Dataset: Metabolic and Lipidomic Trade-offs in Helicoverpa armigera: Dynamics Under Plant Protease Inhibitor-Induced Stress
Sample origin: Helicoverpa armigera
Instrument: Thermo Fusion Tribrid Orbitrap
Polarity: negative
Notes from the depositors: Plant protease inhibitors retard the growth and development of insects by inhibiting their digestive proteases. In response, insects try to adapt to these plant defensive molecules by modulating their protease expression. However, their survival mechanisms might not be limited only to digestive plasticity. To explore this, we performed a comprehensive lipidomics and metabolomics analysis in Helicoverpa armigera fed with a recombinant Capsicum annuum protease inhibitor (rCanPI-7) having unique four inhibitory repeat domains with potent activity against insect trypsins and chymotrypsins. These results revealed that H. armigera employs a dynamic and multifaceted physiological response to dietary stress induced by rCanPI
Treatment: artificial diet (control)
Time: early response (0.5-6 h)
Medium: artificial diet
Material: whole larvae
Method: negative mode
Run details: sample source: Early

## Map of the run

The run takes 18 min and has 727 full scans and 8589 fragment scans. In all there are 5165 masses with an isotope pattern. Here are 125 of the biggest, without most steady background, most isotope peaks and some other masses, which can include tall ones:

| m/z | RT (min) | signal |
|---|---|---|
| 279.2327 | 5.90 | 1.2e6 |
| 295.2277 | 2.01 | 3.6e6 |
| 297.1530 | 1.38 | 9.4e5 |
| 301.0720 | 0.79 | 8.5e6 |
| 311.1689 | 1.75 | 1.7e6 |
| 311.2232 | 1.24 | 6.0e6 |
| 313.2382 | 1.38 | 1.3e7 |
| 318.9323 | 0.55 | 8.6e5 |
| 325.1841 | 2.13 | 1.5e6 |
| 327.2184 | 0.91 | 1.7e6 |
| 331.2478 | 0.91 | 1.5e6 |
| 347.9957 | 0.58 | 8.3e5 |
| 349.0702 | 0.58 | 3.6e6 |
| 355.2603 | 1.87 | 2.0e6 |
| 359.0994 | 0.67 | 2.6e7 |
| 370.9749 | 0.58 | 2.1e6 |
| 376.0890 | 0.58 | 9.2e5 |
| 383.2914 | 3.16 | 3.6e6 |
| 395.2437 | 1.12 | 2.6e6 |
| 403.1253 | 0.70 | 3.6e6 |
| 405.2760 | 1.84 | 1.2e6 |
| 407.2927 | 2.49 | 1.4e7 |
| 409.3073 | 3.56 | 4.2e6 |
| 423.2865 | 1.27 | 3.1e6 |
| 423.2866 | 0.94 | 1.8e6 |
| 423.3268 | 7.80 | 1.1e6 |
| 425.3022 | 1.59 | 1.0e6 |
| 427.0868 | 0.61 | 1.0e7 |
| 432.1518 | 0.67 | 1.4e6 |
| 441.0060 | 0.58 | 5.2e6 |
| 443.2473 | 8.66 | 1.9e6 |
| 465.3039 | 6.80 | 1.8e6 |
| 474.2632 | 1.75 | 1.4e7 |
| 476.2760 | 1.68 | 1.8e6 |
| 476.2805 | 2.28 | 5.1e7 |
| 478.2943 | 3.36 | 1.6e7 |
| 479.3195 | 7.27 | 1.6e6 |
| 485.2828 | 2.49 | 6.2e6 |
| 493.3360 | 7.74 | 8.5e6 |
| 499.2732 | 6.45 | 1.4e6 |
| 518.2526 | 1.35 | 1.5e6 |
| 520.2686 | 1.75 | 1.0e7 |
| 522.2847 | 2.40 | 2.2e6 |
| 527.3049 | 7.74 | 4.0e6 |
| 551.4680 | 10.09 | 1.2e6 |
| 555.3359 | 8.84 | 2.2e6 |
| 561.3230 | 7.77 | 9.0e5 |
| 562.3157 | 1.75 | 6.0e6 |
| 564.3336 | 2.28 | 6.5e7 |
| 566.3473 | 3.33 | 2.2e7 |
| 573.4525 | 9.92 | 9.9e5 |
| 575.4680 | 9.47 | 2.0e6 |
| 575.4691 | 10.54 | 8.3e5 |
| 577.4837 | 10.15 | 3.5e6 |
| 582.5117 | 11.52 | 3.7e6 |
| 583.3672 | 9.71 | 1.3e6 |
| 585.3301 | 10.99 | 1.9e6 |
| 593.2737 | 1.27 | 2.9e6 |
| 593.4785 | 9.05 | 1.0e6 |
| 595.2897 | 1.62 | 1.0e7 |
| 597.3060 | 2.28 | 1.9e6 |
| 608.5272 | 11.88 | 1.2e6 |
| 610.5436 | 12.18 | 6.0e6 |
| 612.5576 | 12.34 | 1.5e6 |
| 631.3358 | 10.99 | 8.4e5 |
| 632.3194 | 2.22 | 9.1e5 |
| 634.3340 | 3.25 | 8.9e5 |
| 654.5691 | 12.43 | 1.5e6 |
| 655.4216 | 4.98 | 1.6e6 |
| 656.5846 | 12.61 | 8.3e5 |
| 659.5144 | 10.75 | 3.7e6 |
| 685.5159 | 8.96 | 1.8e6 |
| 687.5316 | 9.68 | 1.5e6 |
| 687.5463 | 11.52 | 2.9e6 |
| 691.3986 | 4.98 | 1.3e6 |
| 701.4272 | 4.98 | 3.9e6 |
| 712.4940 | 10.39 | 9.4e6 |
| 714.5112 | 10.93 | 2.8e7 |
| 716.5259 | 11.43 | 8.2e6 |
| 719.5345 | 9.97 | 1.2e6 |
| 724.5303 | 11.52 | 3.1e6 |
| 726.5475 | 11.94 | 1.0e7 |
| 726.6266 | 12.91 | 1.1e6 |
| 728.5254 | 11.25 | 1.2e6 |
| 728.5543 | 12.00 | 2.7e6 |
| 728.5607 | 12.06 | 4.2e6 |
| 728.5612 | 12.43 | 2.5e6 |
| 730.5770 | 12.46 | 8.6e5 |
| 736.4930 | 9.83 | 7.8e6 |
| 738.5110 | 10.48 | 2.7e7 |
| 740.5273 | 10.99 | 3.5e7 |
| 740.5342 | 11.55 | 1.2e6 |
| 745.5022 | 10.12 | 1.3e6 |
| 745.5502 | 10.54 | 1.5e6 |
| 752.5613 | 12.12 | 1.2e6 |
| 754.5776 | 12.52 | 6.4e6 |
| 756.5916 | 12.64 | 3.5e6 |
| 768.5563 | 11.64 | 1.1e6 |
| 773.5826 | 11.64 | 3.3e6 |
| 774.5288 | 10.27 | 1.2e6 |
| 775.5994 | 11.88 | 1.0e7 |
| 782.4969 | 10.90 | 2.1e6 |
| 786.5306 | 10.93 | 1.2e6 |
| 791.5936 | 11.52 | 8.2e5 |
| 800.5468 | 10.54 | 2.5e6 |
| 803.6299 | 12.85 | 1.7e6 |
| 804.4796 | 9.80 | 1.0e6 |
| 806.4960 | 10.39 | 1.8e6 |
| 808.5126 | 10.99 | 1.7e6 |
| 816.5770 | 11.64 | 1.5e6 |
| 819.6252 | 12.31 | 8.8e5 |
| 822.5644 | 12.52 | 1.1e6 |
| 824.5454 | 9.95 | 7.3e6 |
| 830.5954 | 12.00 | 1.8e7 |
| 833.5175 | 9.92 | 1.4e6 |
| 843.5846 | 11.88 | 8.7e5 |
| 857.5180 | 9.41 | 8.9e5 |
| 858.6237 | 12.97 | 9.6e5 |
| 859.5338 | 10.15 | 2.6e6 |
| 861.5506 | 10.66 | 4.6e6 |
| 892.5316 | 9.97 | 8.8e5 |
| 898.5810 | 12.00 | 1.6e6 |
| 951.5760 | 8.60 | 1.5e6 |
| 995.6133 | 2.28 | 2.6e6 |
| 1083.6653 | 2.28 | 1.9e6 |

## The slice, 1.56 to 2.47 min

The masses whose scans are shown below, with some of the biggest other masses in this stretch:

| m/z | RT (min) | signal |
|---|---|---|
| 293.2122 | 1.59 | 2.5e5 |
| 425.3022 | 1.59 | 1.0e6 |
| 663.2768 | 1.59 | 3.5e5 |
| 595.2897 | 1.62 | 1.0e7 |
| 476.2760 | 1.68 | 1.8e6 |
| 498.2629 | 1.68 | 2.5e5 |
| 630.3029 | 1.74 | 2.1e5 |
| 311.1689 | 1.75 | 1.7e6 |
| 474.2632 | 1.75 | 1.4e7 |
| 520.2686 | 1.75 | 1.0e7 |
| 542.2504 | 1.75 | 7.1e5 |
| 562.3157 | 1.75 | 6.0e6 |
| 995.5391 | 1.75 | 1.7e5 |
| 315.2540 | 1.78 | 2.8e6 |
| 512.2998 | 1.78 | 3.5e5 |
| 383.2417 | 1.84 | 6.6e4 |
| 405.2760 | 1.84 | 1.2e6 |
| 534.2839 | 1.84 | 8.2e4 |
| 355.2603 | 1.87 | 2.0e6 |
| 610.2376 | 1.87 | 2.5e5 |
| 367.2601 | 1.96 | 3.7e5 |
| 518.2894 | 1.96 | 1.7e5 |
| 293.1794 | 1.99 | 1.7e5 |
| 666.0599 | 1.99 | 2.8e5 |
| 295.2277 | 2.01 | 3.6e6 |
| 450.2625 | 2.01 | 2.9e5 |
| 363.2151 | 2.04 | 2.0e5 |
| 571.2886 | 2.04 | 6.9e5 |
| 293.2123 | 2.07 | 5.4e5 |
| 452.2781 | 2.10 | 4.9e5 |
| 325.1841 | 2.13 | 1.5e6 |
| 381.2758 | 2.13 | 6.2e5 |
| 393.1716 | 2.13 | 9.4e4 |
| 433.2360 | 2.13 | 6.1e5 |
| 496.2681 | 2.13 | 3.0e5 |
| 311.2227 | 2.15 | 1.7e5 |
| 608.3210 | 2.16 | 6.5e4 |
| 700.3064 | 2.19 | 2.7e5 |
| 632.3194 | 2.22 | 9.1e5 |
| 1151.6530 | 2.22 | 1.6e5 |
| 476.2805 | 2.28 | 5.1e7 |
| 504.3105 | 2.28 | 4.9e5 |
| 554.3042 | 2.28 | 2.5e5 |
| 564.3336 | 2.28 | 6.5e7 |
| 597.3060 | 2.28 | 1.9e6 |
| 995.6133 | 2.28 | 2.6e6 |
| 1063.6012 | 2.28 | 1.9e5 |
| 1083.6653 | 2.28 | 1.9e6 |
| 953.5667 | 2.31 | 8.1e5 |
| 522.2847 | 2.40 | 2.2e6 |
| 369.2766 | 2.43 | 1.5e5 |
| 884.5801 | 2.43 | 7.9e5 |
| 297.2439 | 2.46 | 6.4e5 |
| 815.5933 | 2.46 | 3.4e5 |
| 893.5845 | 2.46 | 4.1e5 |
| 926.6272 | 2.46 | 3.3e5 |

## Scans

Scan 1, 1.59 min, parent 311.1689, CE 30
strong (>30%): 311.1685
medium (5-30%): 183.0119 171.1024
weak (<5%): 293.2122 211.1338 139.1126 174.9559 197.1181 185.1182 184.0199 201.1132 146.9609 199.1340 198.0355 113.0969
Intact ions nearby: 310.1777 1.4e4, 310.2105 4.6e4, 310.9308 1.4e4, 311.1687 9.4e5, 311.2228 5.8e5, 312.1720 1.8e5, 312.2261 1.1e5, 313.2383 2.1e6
Ion C17H27O3S-, likely [M-H]- of C17H28O3S; structure open. (p = 0.96). Class: Benzene and substituted derivatives.
Ranked candidates for C17H28O3S [M-H]-:
0.08 4-undecan-2-ylbenzenesulfonic acid, CCCCCCCCCC(C)c1ccc(S(=O)(=O)O)cc1
0.06 4-undecan-3-ylbenzenesulfonic acid, CCCCCCCCC(CC)c1ccc(S(=O)(=O)O)cc1
0.86 not listed
Assigned peaks:
113.0969 = C7H13O-
139.1126 = C9H15O-
171.1024 = C9H15O3-
183.0119 = C8H7O3S-
184.0199 = C8H8O3S-•
185.1182 = C10H17O3-
197.1181 = C11H17O3-
199.1340 = C11H19O3-
211.1338 = C12H19O3-
311.1685 = C17H27O3S- precursor

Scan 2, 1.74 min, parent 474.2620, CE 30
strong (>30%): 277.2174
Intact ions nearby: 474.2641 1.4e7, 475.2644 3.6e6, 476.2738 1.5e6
Probably LPE 18:3, C23H42NO7P, as [M-H]-. (p = 0.87).
Assigned peaks:
277.2174 = C18H29O2-

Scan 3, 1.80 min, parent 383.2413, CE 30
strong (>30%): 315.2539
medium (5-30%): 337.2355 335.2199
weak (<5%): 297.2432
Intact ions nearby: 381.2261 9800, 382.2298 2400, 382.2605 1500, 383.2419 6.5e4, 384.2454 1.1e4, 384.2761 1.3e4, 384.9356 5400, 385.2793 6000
Composition C19H36NaO6-; not identified further. (p = 0.93). Class: Fatty Acyls. Another ion of the same compound would help confirm this.
Assigned peaks:
297.2432 = C18H33O3- (loss of CH3NaO3)
315.2539 = C18H35O4- (loss of CHNaO2)
335.2199 = C18H32NaO4- (loss of CH4O2)
337.2355 = C18H34NaO4- (loss of CH2O2)

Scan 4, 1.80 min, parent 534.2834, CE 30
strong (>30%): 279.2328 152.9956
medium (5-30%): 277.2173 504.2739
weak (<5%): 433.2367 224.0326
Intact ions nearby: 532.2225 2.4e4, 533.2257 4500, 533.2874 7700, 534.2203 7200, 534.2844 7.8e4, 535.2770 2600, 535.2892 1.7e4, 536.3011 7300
Composition C23H46NNaO9P-; not identified further. Another ion of the same compound would help confirm this. (p = 0.93).
Assigned peaks:
277.2173 = C18H29O2-
279.2328 = C18H31O2-
433.2367 = C21H38O7P-

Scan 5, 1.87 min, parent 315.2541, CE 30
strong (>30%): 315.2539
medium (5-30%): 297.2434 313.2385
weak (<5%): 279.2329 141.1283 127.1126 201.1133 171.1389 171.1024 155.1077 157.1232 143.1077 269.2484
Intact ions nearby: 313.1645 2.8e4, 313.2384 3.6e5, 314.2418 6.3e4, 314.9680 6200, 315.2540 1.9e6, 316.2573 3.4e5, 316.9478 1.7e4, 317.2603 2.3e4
[M-H]-, C18H36O4, CCCCCCCCC(O)C(O)CCCCCCCC(=O)O, 9,10-Dihydroxystearic acid [level 2] Branching and double-bond position are not determined by this spectrum. Class: Fatty Acyls.
Assigned peaks:
127.1126 = C8H15O-
141.1283 = C9H17O-
155.1077 = C9H15O2-
171.1024 = C9H15O3-
171.1389 = C10H19O2-
201.1133 = C10H17O4-
279.2329 = C18H31O2- (loss of 2 H2O)
297.2434 = C18H33O3- (loss of H2O)
315.2539 = C18H35O4- precursor

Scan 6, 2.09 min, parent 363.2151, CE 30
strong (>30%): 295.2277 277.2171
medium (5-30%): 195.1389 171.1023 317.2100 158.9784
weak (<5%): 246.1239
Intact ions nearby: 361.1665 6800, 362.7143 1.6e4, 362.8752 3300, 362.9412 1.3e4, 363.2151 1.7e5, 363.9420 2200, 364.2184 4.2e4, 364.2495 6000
Composition C19H32NaO5-; not identified further. (p = 0.98). Class: Fatty Acyls. Another ion of the same compound would help confirm this.
Assigned peaks:
171.1023 = C9H15O3-
195.1389 = C12H19O2-
277.2171 = C18H29O2- (loss of CH3NaO3)
295.2277 = C18H31O3- (loss of CHNaO2)
317.2100 = C18H30NaO3- (loss of CH2O2)

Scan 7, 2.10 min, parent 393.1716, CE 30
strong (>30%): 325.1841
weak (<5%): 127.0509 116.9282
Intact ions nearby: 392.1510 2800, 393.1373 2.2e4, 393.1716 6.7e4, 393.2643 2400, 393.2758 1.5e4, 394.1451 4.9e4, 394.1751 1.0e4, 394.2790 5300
Ion C19H30NaO5S-, likely [M-H+HCOONa]- of C18H30O3S; structure open. (p = 0.93). Class: Benzene and substituted derivatives. Another ion of the same compound would help confirm this.
Assigned peaks:
325.1841 = C18H29O3S- (loss of CHNaO2)

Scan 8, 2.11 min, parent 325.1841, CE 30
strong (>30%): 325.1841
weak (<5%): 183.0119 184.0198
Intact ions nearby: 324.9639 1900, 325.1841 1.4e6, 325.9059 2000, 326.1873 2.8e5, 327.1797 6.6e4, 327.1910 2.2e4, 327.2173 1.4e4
Appears at about the same time as scan 7, and together they fit one molecule, C18H30O3S, as [M-H+HCOONa]- there and [M-H]- here. That would make the ion C18H29O3S-.
Ranked candidates for C18H30O3S [M-H]-:
0.17 4-dodecan-3-ylbenzenesulfonic acid, CCCCCCCCCC(CC)c1ccc(S(=O)(=O)O)cc1
0.12 4-dodecan-6-ylbenzenesulfonic acid, CCCCCCC(CCCCC)c1ccc(S(=O)(=O)O)cc1
0.06 4-dodecan-2-ylbenzenesulfonic acid, CCCCCCCCCCC(C)c1ccc(S(=O)(=O)O)cc1
0.05 Dodecylbenzenesulfonic acid, CCCCCCCCCCCCc1ccc(S(=O)(=O)O)cc1
0.60 not listed
Assigned peaks:
183.0119 = C8H7O3S-
184.0198 = C8H8O3S-•
325.1841 = C18H29O3S- precursor

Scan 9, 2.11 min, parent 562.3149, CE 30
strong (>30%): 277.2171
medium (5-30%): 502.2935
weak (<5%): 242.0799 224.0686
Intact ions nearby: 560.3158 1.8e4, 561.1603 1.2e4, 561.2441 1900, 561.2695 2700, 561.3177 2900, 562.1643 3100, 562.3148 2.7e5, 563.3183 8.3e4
Level 3: LPC 18:3 | C26H48NO7P | [M+HCOO]-.
Assigned peaks:
242.0799 = C7H17NO6P-
277.2171 = C18H29O2-
502.2935 = C25H45NO7P- (loss of C2H4O2)

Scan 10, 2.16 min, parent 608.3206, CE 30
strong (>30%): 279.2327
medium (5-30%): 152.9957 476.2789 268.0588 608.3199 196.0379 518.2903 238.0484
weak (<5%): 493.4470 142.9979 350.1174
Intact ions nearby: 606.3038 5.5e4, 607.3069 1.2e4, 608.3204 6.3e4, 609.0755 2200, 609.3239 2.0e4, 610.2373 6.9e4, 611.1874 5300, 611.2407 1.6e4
Composition C28H51NO11P-; not identified further. Another ion of the same compound would help confirm this. (p = 0.97).
Assigned peaks:
152.9957 = C3H6O5P-
196.0379 = C5H11NO5P-
238.0484 = C7H13NO6P-
268.0588 = C8H15NO7P-
279.2327 = C18H31O2-
476.2789 = C23H43NO7P-
518.2903 = C25H45NO8P- (loss of C3H6O3)
608.3199 = C28H51NO11P- precursor

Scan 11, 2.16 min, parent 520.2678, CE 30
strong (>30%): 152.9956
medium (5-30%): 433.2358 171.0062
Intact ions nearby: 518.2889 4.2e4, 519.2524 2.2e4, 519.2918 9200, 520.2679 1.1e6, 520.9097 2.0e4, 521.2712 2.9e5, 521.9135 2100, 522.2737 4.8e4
This mass peaks at the same time as that of scan 2, and the two masses fit one molecule, C23H42NO7P, as [M-H]- there and [M+HCOO]- here. Going by this scan only: [M-H]- of LPS 18:2, C24H44NO9P; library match, given at the level the spectrum supports. Belongs to lysophosphatidylserine.
Assigned peaks:
152.9956 = C3H6O5P-
171.0062 = C3H8O6P-
433.2358 = C21H38O7P- (loss of C3H5NO2)

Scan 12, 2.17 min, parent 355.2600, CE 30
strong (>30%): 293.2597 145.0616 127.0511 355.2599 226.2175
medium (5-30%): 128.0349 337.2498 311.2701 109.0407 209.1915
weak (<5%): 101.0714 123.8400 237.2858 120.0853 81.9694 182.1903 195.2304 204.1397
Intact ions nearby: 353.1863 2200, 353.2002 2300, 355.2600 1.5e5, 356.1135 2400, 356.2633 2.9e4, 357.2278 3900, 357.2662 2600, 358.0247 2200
Composition C19H35N2O4-; not identified further. (p = 1.00). Class: Carboxylic acids and derivatives.
Assigned peaks:
101.0714 = C4H9N2O-
109.0407 = C5H5N2O-
127.0511 = C5H7N2O2-
128.0349 = C5H6NO3-
145.0616 = C5H9N2O3-
209.1915 = C14H25O-
226.2175 = C14H28NO-
293.2597 = C18H33N2O- (loss of CH2O3)
311.2701 = C18H35N2O2- (loss of CO2)
337.2498 = C19H33N2O3- (loss of H2O)
355.2599 = C19H35N2O4- precursor

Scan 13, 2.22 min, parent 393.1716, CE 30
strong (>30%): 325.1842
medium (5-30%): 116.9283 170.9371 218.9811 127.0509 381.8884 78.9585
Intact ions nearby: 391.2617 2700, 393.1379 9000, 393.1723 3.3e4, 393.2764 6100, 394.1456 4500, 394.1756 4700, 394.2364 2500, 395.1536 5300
Ion C19H30NaO5S-, likely [M-H+HCOONa]- of C18H30O3S; structure open. (p = 0.93). Class: Benzene and substituted derivatives. Another ion of the same compound would help confirm this.
Assigned peaks:
170.9371 = C3NaO5S-
325.1842 = C18H29O3S- (loss of CHNaO2)

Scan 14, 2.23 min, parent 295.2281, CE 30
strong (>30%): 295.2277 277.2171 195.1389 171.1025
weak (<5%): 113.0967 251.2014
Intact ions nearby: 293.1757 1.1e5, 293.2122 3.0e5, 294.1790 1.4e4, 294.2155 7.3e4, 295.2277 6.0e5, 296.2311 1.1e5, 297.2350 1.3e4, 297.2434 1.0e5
Composition C18H31O3-; not identified further. (p = 1.00). Class: Fatty Acyls.
Assigned peaks:
113.0967 = C7H13O-
171.1025 = C9H15O3-
195.1389 = C12H19O2-
277.2171 = C18H29O2- (loss of H2O)
295.2277 = C18H31O3- precursor

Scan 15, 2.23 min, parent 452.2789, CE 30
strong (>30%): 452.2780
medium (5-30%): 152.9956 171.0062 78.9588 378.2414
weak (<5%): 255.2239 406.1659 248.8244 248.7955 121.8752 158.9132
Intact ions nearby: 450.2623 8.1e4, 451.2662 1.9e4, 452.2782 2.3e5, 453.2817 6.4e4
Composition C21H43NO7P-; not identified further. (p = 1.00). Class: Glycerophospholipids.
Assigned peaks:
78.9588 = O3P-
152.9956 = C3H6O5P-
171.0062 = C3H8O6P-
378.2414 = C18H37NO5P- (loss of C3H6O2)
452.2780 = C21H43NO7P- precursor

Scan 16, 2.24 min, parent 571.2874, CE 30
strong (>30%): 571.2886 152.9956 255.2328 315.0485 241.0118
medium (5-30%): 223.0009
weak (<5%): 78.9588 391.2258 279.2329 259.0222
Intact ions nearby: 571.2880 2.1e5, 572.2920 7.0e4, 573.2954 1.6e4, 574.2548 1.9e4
[M-H]- of LPI 16:0, C25H49O12P (rule-based lipid annotation). The spectrum gives chain length, not branching or attachment site.
Assigned peaks:
152.9956 = C3H6O5P-
223.0009 = C6H8O7P-
241.0118 = C6H10O8P-
255.2328 = C16H31O2-
315.0485 = C9H16O10P-
571.2886 = C25H48O12P- precursor

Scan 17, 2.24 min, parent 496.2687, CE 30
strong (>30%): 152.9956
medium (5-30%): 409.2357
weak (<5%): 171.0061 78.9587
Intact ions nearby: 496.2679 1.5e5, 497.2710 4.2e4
Composition C22H43NO9P-; not identified further. (p = 1.00). Class: Glycerophospholipids.
Assigned peaks:
152.9956 = C3H6O5P-
171.0061 = C3H8O6P-
409.2357 = C19H38O7P- (loss of C3H5NO2)

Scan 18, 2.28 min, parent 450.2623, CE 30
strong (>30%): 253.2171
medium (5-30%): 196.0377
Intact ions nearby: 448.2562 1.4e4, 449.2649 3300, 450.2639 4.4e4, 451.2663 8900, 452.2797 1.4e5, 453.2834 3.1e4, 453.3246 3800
LPE 16:1, C21H42NO7P, [M-H]-; lysophosphatidylethanolamine by its class-specific fragments. The chain is known only by its carbons and double bonds.
Assigned peaks:
196.0377 = C5H11NO5P-
253.2171 = C16H29O2-

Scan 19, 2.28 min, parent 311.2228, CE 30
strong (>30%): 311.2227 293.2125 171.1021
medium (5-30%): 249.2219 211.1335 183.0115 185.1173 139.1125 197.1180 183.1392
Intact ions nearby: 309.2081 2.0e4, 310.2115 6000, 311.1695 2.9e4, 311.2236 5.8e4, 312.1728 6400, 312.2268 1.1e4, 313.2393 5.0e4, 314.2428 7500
Composition C18H31O4-; not identified further. (p = 1.00). Class: Fatty Acyls.
Assigned peaks:
139.1125 = C9H15O-
171.1021 = C9H15O3-
183.1392 = C11H19O2-
185.1173 = C10H17O3-
197.1180 = C11H17O3-
211.1335 = C12H19O3-
249.2219 = C17H29O- (loss of CH2O3)
293.2125 = C18H29O3- (loss of H2O)
311.2227 = C18H31O4- precursor

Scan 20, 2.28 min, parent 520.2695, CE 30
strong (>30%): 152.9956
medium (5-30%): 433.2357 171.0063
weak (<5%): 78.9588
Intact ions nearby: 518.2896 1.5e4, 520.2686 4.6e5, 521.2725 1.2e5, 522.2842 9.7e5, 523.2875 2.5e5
This mass peaks at the same time as that of scan 2, and the two masses fit one molecule, C23H42NO7P, as [M-H]- there and [M+HCOO]- here. From this scan alone: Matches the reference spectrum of LPS 18:2: C24H44NO9P, ion [M-H]-. Class: lysophosphatidylserine.
Assigned peaks:
78.9588 = O3P-
152.9956 = C3H6O5P-
171.0063 = C3H8O6P-
433.2357 = C21H38O7P- (loss of C3H5NO2)

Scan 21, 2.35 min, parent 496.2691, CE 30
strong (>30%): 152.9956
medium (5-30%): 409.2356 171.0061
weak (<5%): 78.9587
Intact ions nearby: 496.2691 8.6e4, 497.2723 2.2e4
Composition C22H43NO9P-; not identified further. (p = 1.00). Class: Glycerophospholipids.
Assigned peaks:
78.9587 = O3P-
152.9956 = C3H6O5P-
171.0061 = C3H8O6P-
409.2356 = C19H38O7P- (loss of C3H5NO2)

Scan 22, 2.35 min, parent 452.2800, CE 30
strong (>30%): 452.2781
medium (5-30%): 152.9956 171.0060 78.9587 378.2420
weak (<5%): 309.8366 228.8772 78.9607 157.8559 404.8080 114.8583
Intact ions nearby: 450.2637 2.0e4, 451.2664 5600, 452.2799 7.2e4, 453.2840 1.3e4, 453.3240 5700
Composition C21H43NO7P-; not identified further. (p = 1.00). Class: Glycerophospholipids.
Assigned peaks:
78.9587 = O3P-
152.9956 = C3H6O5P-
171.0060 = C3H8O6P-
378.2420 = C18H37NO5P- (loss of C3H6O2)
452.2781 = C21H43NO7P- precursor

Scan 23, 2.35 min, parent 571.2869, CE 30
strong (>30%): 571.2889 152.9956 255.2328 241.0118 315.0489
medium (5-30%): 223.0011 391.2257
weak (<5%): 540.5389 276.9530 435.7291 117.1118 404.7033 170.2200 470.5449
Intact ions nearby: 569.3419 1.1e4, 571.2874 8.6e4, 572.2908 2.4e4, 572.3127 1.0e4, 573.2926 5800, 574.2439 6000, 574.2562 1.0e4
Level 3: LPI 16:0 | C25H49O12P | [M-H]-.
Assigned peaks:
152.9956 = C3H6O5P-
223.0011 = C6H8O7P-
241.0118 = C6H10O8P-
255.2328 = C16H31O2-
315.0489 = C9H16O10P-
391.2257 = C19H36O6P-
571.2889 = C25H48O12P- precursor

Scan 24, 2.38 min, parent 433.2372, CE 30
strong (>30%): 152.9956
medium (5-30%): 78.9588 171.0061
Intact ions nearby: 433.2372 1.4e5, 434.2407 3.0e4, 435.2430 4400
Ion C21H38O7P-, likely [M-H]- of C21H39O7P; structure open. (p = 0.99). Class: Glycerophospholipids.
Assigned peaks:
78.9588 = O3P-
152.9956 = C3H6O5P-
171.0061 = C3H8O6P-

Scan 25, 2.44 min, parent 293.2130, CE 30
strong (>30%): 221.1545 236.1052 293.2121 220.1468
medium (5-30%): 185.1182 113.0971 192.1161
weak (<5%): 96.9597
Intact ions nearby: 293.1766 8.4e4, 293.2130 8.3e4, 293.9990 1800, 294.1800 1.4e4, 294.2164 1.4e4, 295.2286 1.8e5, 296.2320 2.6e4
Ion C18H29O3-, likely [M-H]- of C18H30O3; structure open. (p = 0.96).
Assigned peaks:
113.0971 = C7H13O-
185.1182 = C10H17O3-
220.1468 = C14H20O2-•
221.1545 = C14H21O2- (loss of C4H8O)
293.2121 = C18H29O3- precursor

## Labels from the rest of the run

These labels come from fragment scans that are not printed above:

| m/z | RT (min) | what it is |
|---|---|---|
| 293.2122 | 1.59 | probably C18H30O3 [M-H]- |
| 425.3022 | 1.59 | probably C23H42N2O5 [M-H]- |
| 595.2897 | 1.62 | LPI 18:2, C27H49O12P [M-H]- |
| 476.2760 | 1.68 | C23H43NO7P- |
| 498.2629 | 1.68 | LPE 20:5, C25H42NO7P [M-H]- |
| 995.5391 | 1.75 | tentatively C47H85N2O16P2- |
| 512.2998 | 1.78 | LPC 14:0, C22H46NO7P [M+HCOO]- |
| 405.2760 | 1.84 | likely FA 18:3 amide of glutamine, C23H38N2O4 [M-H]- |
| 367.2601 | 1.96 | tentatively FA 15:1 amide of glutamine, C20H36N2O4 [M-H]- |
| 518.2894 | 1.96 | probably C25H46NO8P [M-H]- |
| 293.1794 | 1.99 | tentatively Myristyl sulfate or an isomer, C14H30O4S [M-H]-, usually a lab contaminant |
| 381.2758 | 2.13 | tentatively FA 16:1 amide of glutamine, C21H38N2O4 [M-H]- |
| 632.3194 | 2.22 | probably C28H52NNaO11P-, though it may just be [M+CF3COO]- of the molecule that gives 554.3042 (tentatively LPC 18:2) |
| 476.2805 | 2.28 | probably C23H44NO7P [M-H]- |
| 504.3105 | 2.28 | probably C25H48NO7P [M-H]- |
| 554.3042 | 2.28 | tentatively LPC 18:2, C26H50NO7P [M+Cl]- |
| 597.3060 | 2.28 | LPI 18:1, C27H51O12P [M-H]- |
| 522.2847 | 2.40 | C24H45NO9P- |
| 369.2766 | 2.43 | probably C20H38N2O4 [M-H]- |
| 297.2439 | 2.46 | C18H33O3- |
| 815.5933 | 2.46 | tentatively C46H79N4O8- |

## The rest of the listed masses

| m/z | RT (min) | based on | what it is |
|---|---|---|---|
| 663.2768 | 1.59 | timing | probably [M-H+HCOONa]- of the molecule that gives 595.2897 (LPI 18:2) |
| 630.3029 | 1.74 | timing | probably [M+HCOO+HCOONa]- of the molecule that gives 562.3157 (LPC 18:3) |
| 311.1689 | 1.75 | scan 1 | probably C17H28O3S [M-H]- |
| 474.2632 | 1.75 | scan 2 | likely LPE 18:3, C23H42NO7P [M-H]- |
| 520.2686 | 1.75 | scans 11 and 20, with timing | putatively LPS 18:2, C24H44NO9P [M-H]-, though it may just be [M+HCOO]- of the molecule that gives 474.2632 (likely LPE 18:3) |
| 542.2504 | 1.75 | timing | probably [M-H+HCOONa]- of the molecule that gives 474.2632 (likely LPE 18:3) |
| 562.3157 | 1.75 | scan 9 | LPC 18:3, C26H48NO7P [M+HCOO]- |
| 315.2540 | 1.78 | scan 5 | putatively 9,10-Dihydroxystearic acid or an isomer, C18H36O4 [M-H]- |
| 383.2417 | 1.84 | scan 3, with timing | probably [M-H+HCOONa]- of the molecule that gives 315.2540 (putatively 9,10-Dihydroxystearic acid or an isomer) |
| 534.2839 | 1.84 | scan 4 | probably C23H46NNaO9P- |
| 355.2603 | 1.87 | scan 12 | C19H35N2O4- |
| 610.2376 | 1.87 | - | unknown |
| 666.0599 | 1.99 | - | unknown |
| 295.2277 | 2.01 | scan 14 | C18H31O3- |
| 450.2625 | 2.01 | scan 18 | LPE 16:1, C21H42NO7P [M-H]- |
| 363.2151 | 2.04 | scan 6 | probably C19H32NaO5- |
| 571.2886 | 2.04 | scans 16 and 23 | LPI 16:0, C25H49O12P [M-H]- |
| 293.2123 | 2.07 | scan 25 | probably C18H30O3 [M-H]- |
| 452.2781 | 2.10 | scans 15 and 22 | C21H43NO7P- |
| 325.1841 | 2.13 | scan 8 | probably C18H30O3S [M-H]- |
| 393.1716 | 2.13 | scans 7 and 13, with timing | probably [M-H+HCOONa]- of the molecule that gives 325.1841 (C18H30O3S) |
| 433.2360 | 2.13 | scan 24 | probably C21H39O7P [M-H]- |
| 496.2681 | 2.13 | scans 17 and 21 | C22H43NO9P- |
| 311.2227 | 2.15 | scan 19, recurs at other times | C18H31O4- (perhaps background, or a peak's tail) |
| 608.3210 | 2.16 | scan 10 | probably C28H51NO11P- |
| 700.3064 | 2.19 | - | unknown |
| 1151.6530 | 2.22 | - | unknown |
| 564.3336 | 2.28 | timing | probably [M+HCOO]- of the molecule that gives 554.3042 (tentatively LPC 18:2) |
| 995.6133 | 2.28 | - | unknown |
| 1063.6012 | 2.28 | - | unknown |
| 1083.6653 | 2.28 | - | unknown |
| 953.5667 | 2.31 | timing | probably [2M-H]- of the molecule that gives 476.2805 (C23H44NO7P) |
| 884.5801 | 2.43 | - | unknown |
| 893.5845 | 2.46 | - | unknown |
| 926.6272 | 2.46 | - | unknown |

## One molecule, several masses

- At 1.62 min, 2 masses probably come from one molecule, LPI 18:2 (C27H49O12P): 595.2897 [M-H]- and 663.2768 [M-H+HCOONa]-.
- At 1.75 min, 2 masses probably come from one molecule, likely LPE 18:3 (C23H42NO7P): 474.2632 [M-H]- and 542.2504 [M-H+HCOONa]-.
- At 1.75 min, 2 masses probably come from one molecule, LPC 18:3 (C26H48NO7P): 562.3157 [M+HCOO]- and 630.3029 [M+HCOO+HCOONa]-.
- At 1.78 min, 2 masses probably come from one molecule, putatively 9,10-Dihydroxystearic acid or an isomer (C18H36O4): 315.2540 [M-H]- and 383.2417 [M-H+HCOONa]-.
- At 2.13 min, 2 masses probably come from one molecule, C18H30O3S: 325.1841 [M-H]- and 393.1716 [M-H+HCOONa]-.
- At 2.28 min, 2 masses probably come from one molecule, tentatively LPC 18:2 (C26H50NO7P): 554.3042 [M+Cl]- and 564.3336 [M+HCOO]-.
- At 2.28 min, 2 masses probably come from one molecule, C23H44NO7P: 476.2805 [M-H]- and 953.5667 [2M-H]-.